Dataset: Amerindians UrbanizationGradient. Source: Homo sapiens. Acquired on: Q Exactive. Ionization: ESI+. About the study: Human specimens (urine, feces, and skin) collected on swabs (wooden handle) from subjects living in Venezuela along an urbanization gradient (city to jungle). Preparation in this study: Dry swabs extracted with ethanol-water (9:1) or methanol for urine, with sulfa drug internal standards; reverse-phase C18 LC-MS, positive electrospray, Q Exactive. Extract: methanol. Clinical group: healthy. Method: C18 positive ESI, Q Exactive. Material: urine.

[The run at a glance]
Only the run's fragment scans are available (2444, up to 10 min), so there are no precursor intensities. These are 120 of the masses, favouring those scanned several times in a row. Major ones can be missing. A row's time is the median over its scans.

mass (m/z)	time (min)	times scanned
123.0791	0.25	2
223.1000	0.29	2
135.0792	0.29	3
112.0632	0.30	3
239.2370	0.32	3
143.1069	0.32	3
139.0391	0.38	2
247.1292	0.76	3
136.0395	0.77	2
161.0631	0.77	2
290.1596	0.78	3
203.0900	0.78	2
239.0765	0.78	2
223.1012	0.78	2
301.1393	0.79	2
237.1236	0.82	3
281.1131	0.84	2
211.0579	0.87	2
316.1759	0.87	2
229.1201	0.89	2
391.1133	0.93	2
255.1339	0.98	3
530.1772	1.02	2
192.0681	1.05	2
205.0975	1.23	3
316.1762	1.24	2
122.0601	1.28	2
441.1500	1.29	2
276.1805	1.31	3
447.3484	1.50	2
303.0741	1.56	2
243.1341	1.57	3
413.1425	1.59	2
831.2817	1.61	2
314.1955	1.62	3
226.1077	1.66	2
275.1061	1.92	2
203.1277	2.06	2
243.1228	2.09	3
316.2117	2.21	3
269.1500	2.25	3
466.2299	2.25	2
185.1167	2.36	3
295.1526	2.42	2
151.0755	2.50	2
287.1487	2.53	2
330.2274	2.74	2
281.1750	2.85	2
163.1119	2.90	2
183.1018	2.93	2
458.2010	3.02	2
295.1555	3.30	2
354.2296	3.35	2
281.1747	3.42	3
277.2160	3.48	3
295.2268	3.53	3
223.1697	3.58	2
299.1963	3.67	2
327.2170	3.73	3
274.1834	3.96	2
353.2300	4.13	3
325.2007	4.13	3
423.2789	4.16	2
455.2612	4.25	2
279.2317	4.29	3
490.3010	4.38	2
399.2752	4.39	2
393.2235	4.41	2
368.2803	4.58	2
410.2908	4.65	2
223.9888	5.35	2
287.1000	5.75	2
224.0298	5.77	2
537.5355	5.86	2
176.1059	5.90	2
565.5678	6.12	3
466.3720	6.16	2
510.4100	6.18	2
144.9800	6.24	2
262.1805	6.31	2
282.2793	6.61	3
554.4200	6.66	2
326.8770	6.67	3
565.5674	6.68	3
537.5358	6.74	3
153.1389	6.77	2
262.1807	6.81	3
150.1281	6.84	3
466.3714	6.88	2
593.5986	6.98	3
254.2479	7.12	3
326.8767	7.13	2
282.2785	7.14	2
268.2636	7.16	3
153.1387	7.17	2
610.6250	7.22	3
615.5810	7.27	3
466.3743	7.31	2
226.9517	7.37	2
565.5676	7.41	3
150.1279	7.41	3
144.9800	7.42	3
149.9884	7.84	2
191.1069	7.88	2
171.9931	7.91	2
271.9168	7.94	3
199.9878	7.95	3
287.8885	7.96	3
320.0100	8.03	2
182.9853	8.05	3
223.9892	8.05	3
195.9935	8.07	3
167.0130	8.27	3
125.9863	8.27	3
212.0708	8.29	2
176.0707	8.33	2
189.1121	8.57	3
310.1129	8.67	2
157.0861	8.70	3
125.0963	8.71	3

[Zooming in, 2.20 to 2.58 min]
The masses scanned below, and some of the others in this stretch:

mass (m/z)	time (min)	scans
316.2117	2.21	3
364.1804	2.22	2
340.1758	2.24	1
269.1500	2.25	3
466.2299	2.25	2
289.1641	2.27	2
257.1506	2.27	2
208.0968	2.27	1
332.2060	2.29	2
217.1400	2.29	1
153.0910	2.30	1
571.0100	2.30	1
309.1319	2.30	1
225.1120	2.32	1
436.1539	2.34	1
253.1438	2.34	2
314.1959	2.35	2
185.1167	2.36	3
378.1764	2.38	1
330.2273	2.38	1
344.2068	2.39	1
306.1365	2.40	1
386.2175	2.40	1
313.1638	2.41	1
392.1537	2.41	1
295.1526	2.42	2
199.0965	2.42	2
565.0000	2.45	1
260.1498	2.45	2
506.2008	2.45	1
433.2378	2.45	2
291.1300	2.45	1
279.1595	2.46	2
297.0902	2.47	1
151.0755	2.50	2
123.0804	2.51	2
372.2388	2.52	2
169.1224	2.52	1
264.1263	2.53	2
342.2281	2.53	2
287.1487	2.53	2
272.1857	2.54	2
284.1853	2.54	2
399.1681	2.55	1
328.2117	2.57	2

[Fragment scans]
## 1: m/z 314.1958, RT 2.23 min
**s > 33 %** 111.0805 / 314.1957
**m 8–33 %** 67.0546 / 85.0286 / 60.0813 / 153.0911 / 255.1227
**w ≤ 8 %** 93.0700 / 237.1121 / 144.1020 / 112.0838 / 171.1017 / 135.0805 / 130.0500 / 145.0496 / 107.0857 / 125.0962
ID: Tentative composition C16H28NO5+. A better scan would help confirm this. Confidence 0.72.
Annotated peaks:
- m/z 314.1957 C16H28NO5+ precursor
- m/z 255.1227 C13H19O5+ loss of C3H9N
- m/z 153.0911 C9H13O2+
- m/z 111.0805 C7H11O+
- m/z 93.0700 C7H9+
- m/z 85.0286 C4H5O2+
- m/z 67.0546 C5H7+
- m/z 60.0813 C3H10N+

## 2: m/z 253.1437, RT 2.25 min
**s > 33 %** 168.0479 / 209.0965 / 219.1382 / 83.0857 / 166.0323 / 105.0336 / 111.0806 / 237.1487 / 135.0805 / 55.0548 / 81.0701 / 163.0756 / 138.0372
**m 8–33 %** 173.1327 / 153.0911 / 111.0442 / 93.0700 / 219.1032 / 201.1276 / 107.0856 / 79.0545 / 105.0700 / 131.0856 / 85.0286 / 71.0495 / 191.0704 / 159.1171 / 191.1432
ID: Ion formula C14H21O4+; adduct and structure open. Confidence 0.95.
Annotated peaks:
- m/z 191.1432 C13H19O+ loss of CH2O3
- m/z 191.0704 C11H11O3+
- m/z 173.1327 C13H17+ loss of CH4O4
- m/z 163.0756 C10H11O2+ loss of C4H10O2
- m/z 159.1171 C12H15+ loss of C2H6O4
- m/z 153.0911 C9H13O2+
- m/z 135.0805 C9H11O+
- m/z 131.0856 C10H11+
- m/z 111.0806 C7H11O+
- m/z 111.0442 C6H7O2+
- m/z 107.0856 C8H11+
- m/z 105.0700 C8H9+
- m/z 105.0336 C7H5O+
- m/z 93.0700 C7H9+
- m/z 85.0286 C4H5O2+
- m/z 83.0857 C6H11+
- m/z 81.0701 C6H9+
- m/z 79.0545 C6H7+
- m/z 71.0495 C4H7O+
- m/z 55.0548 C4H7+

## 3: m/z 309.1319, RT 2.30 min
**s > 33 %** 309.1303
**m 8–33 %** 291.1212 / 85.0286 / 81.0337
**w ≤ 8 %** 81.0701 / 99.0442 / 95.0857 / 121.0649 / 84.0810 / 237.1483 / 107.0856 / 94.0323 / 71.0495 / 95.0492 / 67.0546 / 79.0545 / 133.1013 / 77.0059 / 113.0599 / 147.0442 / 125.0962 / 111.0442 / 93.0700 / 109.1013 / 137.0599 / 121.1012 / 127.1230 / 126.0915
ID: Neutral losses: H2O to 291.1212. Fragments with one fitting formula: 133.1013 C10H13+, 127.1230 C7H15N2+, 121.1012 C9H13+, 109.1013 C8H13+, 107.0856 C8H11+, 95.0857 C7H11+, 93.0700 C7H9+, 85.0286 C4H5O2+, 84.0810 C5H10N+, 81.0701 C6H9+, 81.0337 C5H5O+, 79.0545 C6H7+, 71.0495 C4H7O+, 67.0546 C5H7+. Ranked ion formulas (unconfirmed): C12H25N2O3S2+, score 0.26. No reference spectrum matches.

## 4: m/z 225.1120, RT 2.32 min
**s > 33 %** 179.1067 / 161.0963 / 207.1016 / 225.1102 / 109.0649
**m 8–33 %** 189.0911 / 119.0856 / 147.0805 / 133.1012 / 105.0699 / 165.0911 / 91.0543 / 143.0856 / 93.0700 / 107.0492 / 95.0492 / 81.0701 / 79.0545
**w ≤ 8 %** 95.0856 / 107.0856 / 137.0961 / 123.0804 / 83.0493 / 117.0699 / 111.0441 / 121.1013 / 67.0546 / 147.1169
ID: Ion formula C12H17O4+; adduct and structure open. Confidence 1.00.
Annotated peaks:
- m/z 225.1102 C12H17O4+ precursor
- m/z 207.1016 C12H15O3+ loss of H2O
- m/z 189.0911 C12H13O2+ loss of 2 H2O
- m/z 179.1067 C11H15O2+ loss of CH2O2
- m/z 165.0911 C10H13O2+ loss of C2H4O2
- m/z 161.0963 C11H13O+ loss of CH2O2 + H2O
- m/z 147.1169 C11H15+ loss of CH2O4
- m/z 147.0805 C10H11O+ loss of C2H6O3
- m/z 143.0856 C11H11+
- m/z 137.0961 C9H13O+ loss of C3H4O3
- m/z 133.1012 C10H13+ loss of C2H4O4
- m/z 123.0804 C8H11O+
- m/z 121.1013 C9H13+
- m/z 119.0856 C9H11+
- m/z 117.0699 C9H9+
- m/z 111.0441 C6H7O2+
- m/z 109.0649 C7H9O+
- m/z 107.0856 C8H11+
- m/z 107.0492 C7H7O+
- m/z 105.0699 C8H9+
- m/z 95.0856 C7H11+
- m/z 95.0492 C6H7O+
- m/z 93.0700 C7H9+
- m/z 91.0543 C7H7+
- m/z 83.0493 C5H7O+
- m/z 81.0701 C6H9+
- m/z 79.0545 C6H7+
- m/z 67.0546 C5H7+

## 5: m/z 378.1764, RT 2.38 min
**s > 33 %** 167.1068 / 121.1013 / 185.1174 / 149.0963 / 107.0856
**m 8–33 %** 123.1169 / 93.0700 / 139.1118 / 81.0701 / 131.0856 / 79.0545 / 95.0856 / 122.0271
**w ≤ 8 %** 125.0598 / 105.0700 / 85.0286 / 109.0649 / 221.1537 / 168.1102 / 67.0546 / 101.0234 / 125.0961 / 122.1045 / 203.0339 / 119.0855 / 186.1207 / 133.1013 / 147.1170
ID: Likely formula C16H24O9 ([M+NH4]+, ion C16H28NO9+). Confidence 0.99.
Annotated peaks:
- m/z 221.1537 C14H21O2+
- m/z 203.0339 C11H7O4+
- m/z 185.1174 C10H17O3+
- m/z 167.1068 C10H15O2+
- m/z 149.0963 C10H13O+
- m/z 139.1118 C9H15O+
- m/z 131.0856 C10H11+
- m/z 125.0961 C8H13O+
- m/z 125.0598 C7H9O2+
- m/z 123.1169 C9H15+
- m/z 121.1013 C9H13+
- m/z 119.0855 C9H11+
- m/z 109.0649 C7H9O+
- m/z 107.0856 C8H11+
- m/z 105.0700 C8H9+
- m/z 101.0234 C4H5O3+
- m/z 95.0856 C7H11+
- m/z 93.0700 C7H9+
- m/z 85.0286 C4H5O2+
- m/z 81.0701 C6H9+
- m/z 79.0545 C6H7+
- m/z 67.0546 C5H7+

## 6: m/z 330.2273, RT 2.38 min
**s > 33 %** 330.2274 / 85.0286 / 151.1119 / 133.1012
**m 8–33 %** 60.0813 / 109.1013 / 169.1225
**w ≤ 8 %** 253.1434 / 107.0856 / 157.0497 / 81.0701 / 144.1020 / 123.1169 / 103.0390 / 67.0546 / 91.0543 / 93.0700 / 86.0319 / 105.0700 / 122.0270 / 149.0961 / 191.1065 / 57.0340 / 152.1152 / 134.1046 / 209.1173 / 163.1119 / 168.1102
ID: CAR 10:1;O, C17H31NO5, [M+H]+; acylcarnitine by its class-specific fragments. Only the carbons, unsaturation and extra oxygens of the chain are known.
Annotated peaks:
- m/z 330.2274 C17H32NO5+ precursor
- m/z 253.1434 C14H21O4+
- m/z 169.1225 C10H17O2+
- m/z 157.0497 C7H9O4+
- m/z 151.1119 C10H15O+
- m/z 144.1020 C7H14NO2+
- m/z 133.1012 C10H13+
- m/z 123.1169 C9H15+
- m/z 109.1013 C8H13+
- m/z 107.0856 C8H11+
- m/z 103.0390 C4H7O3+
- m/z 85.0286 C4H5O2+
- m/z 81.0701 C6H9+
- m/z 60.0813 C3H10N+

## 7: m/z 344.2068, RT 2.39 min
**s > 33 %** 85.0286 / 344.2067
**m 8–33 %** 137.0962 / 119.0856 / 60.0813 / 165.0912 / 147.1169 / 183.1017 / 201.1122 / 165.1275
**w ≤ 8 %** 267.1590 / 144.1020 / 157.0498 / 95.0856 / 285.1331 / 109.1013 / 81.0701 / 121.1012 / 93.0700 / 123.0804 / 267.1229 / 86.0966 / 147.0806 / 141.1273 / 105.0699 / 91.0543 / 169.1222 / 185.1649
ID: [M+H]+ of CAR 10:2;O2, C17H29NO6 (rule-based lipid annotation). The places of the oxygens and of any double bond are not determined.
Annotated peaks:
- m/z 344.2067 C17H30NO6+ precursor
- m/z 285.1331 C14H21O6+ loss of C3H9N
- m/z 267.1590 C15H23O4+ loss of C2H7NO2
- m/z 267.1229 C14H19O5+
- m/z 201.1122 C10H17O4+
- m/z 183.1017 C10H15O3+
- m/z 165.1275 C11H17O+
- m/z 165.0912 C10H13O2+
- m/z 157.0498 C7H9O4+
- m/z 147.1169 C11H15+
- m/z 147.0806 C10H11O+
- m/z 144.1020 C7H14NO2+
- m/z 137.0962 C9H13O+
- m/z 123.0804 C8H11O+
- m/z 121.1012 C9H13+
- m/z 119.0856 C9H11+
- m/z 109.1013 C8H13+
- m/z 95.0856 C7H11+
- m/z 93.0700 C7H9+
- m/z 86.0966 C5H12N+
- m/z 85.0286 C4H5O2+
- m/z 81.0701 C6H9+
- m/z 60.0813 C3H10N+

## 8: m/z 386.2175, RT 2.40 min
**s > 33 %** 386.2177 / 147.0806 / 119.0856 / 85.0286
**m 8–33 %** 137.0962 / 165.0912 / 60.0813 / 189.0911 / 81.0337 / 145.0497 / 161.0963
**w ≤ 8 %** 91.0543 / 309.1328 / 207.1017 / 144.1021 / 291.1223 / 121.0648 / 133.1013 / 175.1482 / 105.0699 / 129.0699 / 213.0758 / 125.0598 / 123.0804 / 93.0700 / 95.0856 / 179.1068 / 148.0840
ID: Likely formula C19H31NO7 ([M+H]+, ion C19H32NO7+). Confidence 0.91. Class: Fatty Acyls.
Annotated peaks:
- m/z 386.2177 C19H32NO7+ precursor
- m/z 309.1328 C16H21O6+
- m/z 291.1223 C16H19O5+
- m/z 213.0758 C10H13O5+
- m/z 207.1017 C12H15O3+
- m/z 189.0911 C12H13O2+
- m/z 179.1068 C11H15O2+
- m/z 175.1482 C13H19+
- m/z 165.0912 C10H13O2+
- m/z 161.0963 C11H13O+
- m/z 147.0806 C10H11O+
- m/z 145.0497 C6H9O4+
- m/z 144.1021 C7H14NO2+
- m/z 137.0962 C9H13O+
- m/z 133.1013 C10H13+
- m/z 129.0699 C10H9+
- m/z 125.0598 C7H9O2+
- m/z 123.0804 C8H11O+
- m/z 121.0648 C8H9O+
- m/z 119.0856 C9H11+
- m/z 105.0699 C8H9+
- m/z 95.0856 C7H11+
- m/z 93.0700 C7H9+
- m/z 91.0543 C7H7+
- m/z 85.0286 C4H5O2+
- m/z 81.0337 C5H5O+
- m/z 60.0813 C3H10N+

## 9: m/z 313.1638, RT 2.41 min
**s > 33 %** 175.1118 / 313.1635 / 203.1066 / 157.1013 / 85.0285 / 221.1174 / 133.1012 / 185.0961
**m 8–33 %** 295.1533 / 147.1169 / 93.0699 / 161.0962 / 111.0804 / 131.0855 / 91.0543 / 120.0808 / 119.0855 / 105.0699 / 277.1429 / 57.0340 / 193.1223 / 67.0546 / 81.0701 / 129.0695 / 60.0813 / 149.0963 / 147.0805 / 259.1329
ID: The ion is best explained as C16H25O6+.
Annotated peaks:
- m/z 313.1635 C16H25O6+ precursor
- m/z 295.1533 C16H23O5+ loss of H2O
- m/z 277.1429 C16H21O4+ loss of 2 H2O
- m/z 259.1329 C16H19O3+ loss of 3 H2O
- m/z 221.1174 C13H17O3+ loss of C3H8O3
- m/z 203.1066 C13H15O2+
- m/z 193.1223 C12H17O2+
- m/z 185.0961 C13H13O+
- m/z 175.1118 C12H15O+
- m/z 161.0962 C11H13O+
- m/z 157.1013 C12H13+
- m/z 149.0963 C10H13O+
- m/z 147.1169 C11H15+
- m/z 147.0805 C10H11O+
- m/z 133.1012 C10H13+
- m/z 131.0855 C10H11+
- m/z 129.0695 C10H9+
- m/z 119.0855 C9H11+
- m/z 111.0804 C7H11O+
- m/z 105.0699 C8H9+
- m/z 93.0699 C7H9+
- m/z 91.0543 C7H7+
- m/z 85.0285 C4H5O2+
- m/z 81.0701 C6H9+
- m/z 67.0546 C5H7+
- m/z 57.0340 C3H5O+

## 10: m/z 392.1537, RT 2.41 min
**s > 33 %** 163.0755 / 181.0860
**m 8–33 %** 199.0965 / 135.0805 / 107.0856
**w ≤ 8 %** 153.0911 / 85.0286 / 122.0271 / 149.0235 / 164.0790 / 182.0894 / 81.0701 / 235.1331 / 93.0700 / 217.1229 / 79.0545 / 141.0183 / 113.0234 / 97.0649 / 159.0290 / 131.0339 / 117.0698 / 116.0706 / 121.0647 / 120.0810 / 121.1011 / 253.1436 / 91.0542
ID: Likely formula C16H22O10 ([M+NH4]+, ion C16H26NO10+). Confidence 0.99.
Possible structures for C16H22O10 [M+NH4]+ (probability):
- CC(=CC1C(C(=O)OC2OC(C(=O)O)C(O)C(O)C2O)C1(C)C)C(=O)O (0.13)
- not listed (0.87)
Annotated peaks:
- m/z 199.0965 C10H15O4+
- m/z 181.0860 C10H13O3+
- m/z 163.0755 C10H11O2+
- m/z 153.0911 C9H13O2+
- m/z 149.0235 C8H5O3+
- m/z 135.0805 C9H11O+
- m/z 107.0856 C8H11+
- m/z 85.0286 C4H5O2+

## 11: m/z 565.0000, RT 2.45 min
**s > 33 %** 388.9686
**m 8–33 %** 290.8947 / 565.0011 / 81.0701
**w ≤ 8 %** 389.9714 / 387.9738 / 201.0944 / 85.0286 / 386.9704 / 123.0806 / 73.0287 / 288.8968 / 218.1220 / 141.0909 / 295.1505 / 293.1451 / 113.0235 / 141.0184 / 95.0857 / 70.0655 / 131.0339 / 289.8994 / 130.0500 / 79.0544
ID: Neutral losses: C6H8O6 to 388.9686. Fragments with one fitting formula: 81.0701 C6H9+. Formula: undetermined. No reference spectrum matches.

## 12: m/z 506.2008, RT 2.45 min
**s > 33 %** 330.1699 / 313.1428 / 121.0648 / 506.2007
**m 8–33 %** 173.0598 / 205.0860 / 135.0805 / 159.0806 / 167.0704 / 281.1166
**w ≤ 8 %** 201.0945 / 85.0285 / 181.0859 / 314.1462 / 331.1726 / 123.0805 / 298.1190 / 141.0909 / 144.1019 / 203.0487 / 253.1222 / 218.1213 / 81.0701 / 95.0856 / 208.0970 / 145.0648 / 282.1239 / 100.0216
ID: Tentative composition C25H32NO10+. Confidence 0.76.
Annotated peaks:
- m/z 506.2007 C25H32NO10+ precursor
- m/z 330.1699 C19H24NO4+
- m/z 313.1428 C19H21O4+
- m/z 281.1166 C18H17O3+
- m/z 253.1222 C17H17O2+
- m/z 205.0860 C12H13O3+
- m/z 181.0859 C10H13O3+
- m/z 173.0598 C11H9O2+
- m/z 167.0704 C9H11O3+
- m/z 159.0806 C11H11O+
- m/z 144.1019 C7H14NO2+
- m/z 141.0909 C8H13O2+
- m/z 135.0805 C9H11O+
- m/z 123.0805 C8H11O+
- m/z 121.0648 C8H9O+
- m/z 85.0285 C4H5O2+
- m/z 81.0701 C6H9+

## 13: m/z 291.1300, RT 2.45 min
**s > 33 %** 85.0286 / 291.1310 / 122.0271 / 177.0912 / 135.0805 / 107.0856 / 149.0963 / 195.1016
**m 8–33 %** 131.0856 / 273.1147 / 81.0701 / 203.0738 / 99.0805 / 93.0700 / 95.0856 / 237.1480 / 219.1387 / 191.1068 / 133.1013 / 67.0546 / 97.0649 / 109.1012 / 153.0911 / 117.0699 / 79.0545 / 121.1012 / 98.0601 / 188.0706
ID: Tentative composition C13H20N2NaO4+. Another ion of the same compound would help confirm this. Confidence 0.66.
Annotated peaks:
- m/z 291.1310 C13H20N2NaO4+ precursor
- m/z 195.1016 C11H15O3+ loss of C2H5N2NaO
- m/z 191.1068 C12H15O2+
- m/z 188.0706 C11H10NO2+
- m/z 177.0912 C11H13O2+
- m/z 153.0911 C9H13O2+
- m/z 149.0963 C10H13O+
- m/z 135.0805 C9H11O+
- m/z 133.1013 C10H13+
- m/z 131.0856 C10H11+
- m/z 121.1012 C9H13+
- m/z 117.0699 C9H9+
- m/z 109.1012 C8H13+
- m/z 107.0856 C8H11+
- m/z 99.0805 C6H11O+
- m/z 98.0601 C5H8NO+
- m/z 97.0649 C6H9O+
- m/z 95.0856 C7H11+
- m/z 93.0700 C7H9+
- m/z 85.0286 C4H5O2+
- m/z 81.0701 C6H9+
- m/z 79.0545 C6H7+
- m/z 67.0546 C5H7+

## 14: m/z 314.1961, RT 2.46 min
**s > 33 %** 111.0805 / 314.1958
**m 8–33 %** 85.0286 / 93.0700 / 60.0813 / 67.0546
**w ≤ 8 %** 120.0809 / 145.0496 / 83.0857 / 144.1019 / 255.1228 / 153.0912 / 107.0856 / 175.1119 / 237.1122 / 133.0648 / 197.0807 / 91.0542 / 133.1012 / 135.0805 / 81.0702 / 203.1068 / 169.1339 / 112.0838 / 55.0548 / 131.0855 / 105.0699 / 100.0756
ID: Tentative composition C16H28NO5+. A better scan would help confirm this. Confidence 0.72.
Annotated peaks:
- m/z 314.1958 C16H28NO5+ precursor
- m/z 255.1228 C13H19O5+ loss of C3H9N
- m/z 153.0912 C9H13O2+
- m/z 145.0496 C6H9O4+
- m/z 144.1019 C7H14NO2+
- m/z 120.0809 C8H10N+
- m/z 111.0805 C7H11O+
- m/z 93.0700 C7H9+
- m/z 85.0286 C4H5O2+
- m/z 83.0857 C6H11+
- m/z 67.0546 C5H7+
- m/z 60.0813 C3H10N+

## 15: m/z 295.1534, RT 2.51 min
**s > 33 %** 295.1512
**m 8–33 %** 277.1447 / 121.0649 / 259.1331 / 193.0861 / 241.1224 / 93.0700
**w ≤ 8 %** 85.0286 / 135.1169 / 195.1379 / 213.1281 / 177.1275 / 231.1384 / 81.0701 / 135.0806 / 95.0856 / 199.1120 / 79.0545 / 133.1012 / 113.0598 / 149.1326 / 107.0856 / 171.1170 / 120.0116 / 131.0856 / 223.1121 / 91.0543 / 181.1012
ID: Tentative composition C14H24NaO5+. Another ion of the same compound would help confirm this. Confidence 0.83.
Annotated peaks:
- m/z 295.1512 C14H24NaO5+ precursor
- m/z 199.1120 C14H15O+
- m/z 195.1379 C12H19O2+
- m/z 193.0861 C11H13O3+
- m/z 177.1275 C12H17O+
- m/z 171.1170 C13H15+
- m/z 149.1326 C11H17+
- m/z 135.1169 C10H15+
- m/z 135.0806 C9H11O+
- m/z 133.1012 C10H13+
- m/z 131.0856 C10H11+
- m/z 121.0649 C8H9O+
- m/z 113.0598 C6H9O2+
- m/z 107.0856 C8H11+
- m/z 95.0856 C7H11+
- m/z 93.0700 C7H9+
- m/z 91.0543 C7H7+
- m/z 85.0286 C4H5O2+
- m/z 81.0701 C6H9+
- m/z 79.0545 C6H7+

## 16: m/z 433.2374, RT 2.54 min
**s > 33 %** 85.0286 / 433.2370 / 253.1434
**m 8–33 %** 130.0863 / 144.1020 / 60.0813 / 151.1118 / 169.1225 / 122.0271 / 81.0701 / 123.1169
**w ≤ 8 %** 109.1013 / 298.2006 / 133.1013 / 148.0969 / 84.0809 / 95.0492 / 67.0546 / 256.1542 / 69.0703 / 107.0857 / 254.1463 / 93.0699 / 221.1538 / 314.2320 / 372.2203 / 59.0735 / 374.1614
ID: Likely formula C20H36N2O6S ([M+H]+, ion C20H37N2O6S+). Confidence 0.93.
Possible structures for C20H36N2O6S [M+H]+ (probability):
- CCCCCC=CC(CC(=O)OC(CC(=O)[O-])C[N+](C)(C)C)SCC(N)C(=O)O (in silico) (0.14)
- CCCCCC=CC(CC(=O)OC(CCC(=O)[O-])[N+](C)(C)C)SCC(N)C(=O)O (in silico) (0.03)
- not listed (0.83)
Annotated peaks:
- m/z 433.2370 C20H37N2O6S+ precursor
- m/z 298.2006 C16H28NO4+
- m/z 253.1434 C14H21O4+
- m/z 169.1225 C10H17O2+
- m/z 151.1118 C10H15O+
- m/z 144.1020 C7H14NO2+
- m/z 133.1013 C10H13+
- m/z 130.0863 C6H12NO2+
- m/z 123.1169 C9H15+
- m/z 122.0271 C3H8NO2S+
- m/z 109.1013 C8H13+
- m/z 85.0286 C4H5O2+
- m/z 81.0701 C6H9+
- m/z 60.0813 C3H10N+

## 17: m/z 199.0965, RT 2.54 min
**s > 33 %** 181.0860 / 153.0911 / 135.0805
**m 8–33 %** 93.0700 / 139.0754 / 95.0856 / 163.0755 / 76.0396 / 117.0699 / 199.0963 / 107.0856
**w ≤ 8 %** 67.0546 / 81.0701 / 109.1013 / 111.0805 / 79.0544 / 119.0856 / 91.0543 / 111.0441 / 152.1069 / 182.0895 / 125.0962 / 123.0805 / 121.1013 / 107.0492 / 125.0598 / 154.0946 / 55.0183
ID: Likely formula C10H14O4 ([M+H]+, ion C10H15O4+). Confidence 0.98.
Annotated peaks:
- m/z 199.0963 C10H15O4+ precursor
- m/z 181.0860 C10H13O3+ loss of H2O
- m/z 163.0755 C10H11O2+ loss of 2 H2O
- m/z 153.0911 C9H13O2+ loss of CH2O2
- m/z 139.0754 C8H11O2+ loss of C2H4O2
- m/z 135.0805 C9H11O+ loss of CH2O2 + H2O
- m/z 119.0856 C9H11+ loss of CH4O4
- m/z 117.0699 C9H9+
- m/z 111.0805 C7H11O+ loss of C3H4O3
- m/z 111.0441 C6H7O2+ loss of C4H8O2
- m/z 109.1013 C8H13+ loss of C2H2O4
- m/z 107.0856 C8H11+ loss of C2H4O4
- m/z 95.0856 C7H11+
- m/z 93.0700 C7H9+
- m/z 91.0543 C7H7+
- m/z 81.0701 C6H9+
- m/z 79.0544 C6H7+
- m/z 67.0546 C5H7+

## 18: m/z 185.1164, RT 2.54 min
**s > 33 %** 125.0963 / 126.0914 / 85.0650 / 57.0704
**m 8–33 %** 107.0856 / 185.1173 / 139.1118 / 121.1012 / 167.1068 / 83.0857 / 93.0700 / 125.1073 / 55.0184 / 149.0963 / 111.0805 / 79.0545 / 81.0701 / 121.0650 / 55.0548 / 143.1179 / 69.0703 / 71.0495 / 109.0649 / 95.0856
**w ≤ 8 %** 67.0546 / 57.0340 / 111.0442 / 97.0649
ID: Ion formula C10H17O3+; adduct and structure open. Confidence 0.91.
Annotated peaks:
- m/z 185.1173 C10H17O3+ precursor
- m/z 167.1068 C10H15O2+ loss of H2O
- m/z 149.0963 C10H13O+ loss of 2 H2O
- m/z 139.1118 C9H15O+ loss of CH2O2
- m/z 125.0963 C8H13O+ loss of C2H4O2
- m/z 121.1012 C9H13+ loss of CH2O2 + H2O
- m/z 121.0650 C8H9O+
- m/z 111.0805 C7H11O+ loss of C3H6O2
- m/z 111.0442 C6H7O2+ loss of C4H10O
- m/z 109.0649 C7H9O+ loss of C3H8O2
- m/z 107.0856 C8H11+ loss of C2H6O3
- m/z 97.0649 C6H9O+ loss of C4H8O2
- m/z 95.0856 C7H11+ loss of C3H6O3
- m/z 93.0700 C7H9+ loss of C3H8O3
- m/z 85.0650 C5H9O+
- m/z 83.0857 C6H11+
- m/z 81.0701 C6H9+
- m/z 79.0545 C6H7+
- m/z 71.0495 C4H7O+
- m/z 69.0703 C5H9+
- m/z 67.0546 C5H7+
- m/z 57.0704 C4H9+
- m/z 57.0340 C3H5O+
- m/z 55.0548 C4H7+
- m/z 55.0184 C3H3O+

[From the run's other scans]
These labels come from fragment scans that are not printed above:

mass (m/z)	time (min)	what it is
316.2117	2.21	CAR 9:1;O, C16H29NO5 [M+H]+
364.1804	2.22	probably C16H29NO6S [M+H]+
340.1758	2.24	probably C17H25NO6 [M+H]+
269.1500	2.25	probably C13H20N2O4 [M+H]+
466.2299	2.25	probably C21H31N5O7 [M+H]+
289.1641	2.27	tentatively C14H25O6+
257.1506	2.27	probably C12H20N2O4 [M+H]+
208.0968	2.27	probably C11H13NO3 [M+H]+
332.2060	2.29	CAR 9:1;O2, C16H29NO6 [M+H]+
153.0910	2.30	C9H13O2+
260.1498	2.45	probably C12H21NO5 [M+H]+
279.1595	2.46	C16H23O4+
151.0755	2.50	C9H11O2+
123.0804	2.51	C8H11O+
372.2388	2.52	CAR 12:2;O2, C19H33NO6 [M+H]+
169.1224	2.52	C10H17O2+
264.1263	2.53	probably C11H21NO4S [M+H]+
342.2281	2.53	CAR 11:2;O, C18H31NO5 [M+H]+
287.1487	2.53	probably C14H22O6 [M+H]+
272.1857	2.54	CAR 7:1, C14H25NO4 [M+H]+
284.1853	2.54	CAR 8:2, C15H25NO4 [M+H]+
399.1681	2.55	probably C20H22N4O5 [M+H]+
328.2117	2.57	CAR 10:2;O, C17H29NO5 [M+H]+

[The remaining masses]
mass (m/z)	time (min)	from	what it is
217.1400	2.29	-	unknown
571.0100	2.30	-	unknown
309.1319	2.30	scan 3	unknown
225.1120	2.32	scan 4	C12H17O4+
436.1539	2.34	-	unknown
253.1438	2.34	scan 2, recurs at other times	C14H21O4+ (perhaps background, or a peak's tail)
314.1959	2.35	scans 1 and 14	tentatively C16H28NO5+
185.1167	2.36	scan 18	C10H17O3+
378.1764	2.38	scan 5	probably C16H24O9 [M+NH4]+
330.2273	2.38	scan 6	CAR 10:1;O, C17H31NO5 [M+H]+
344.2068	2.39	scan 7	CAR 10:2;O2, C17H29NO6 [M+H]+
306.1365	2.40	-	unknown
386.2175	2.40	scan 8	probably C19H31NO7 [M+H]+
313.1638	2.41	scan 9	C16H25O6+
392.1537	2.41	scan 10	probably C16H22O10 [M+NH4]+
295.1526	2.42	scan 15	tentatively C14H24NaO5+
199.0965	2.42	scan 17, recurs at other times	probably C10H14O4 [M+H]+ (perhaps background, or a peak's tail)
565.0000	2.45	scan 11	unknown
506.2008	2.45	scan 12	tentatively C25H32NO10+
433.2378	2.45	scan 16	probably C20H36N2O6S [M+H]+
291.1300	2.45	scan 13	tentatively C13H20N2NaO4+
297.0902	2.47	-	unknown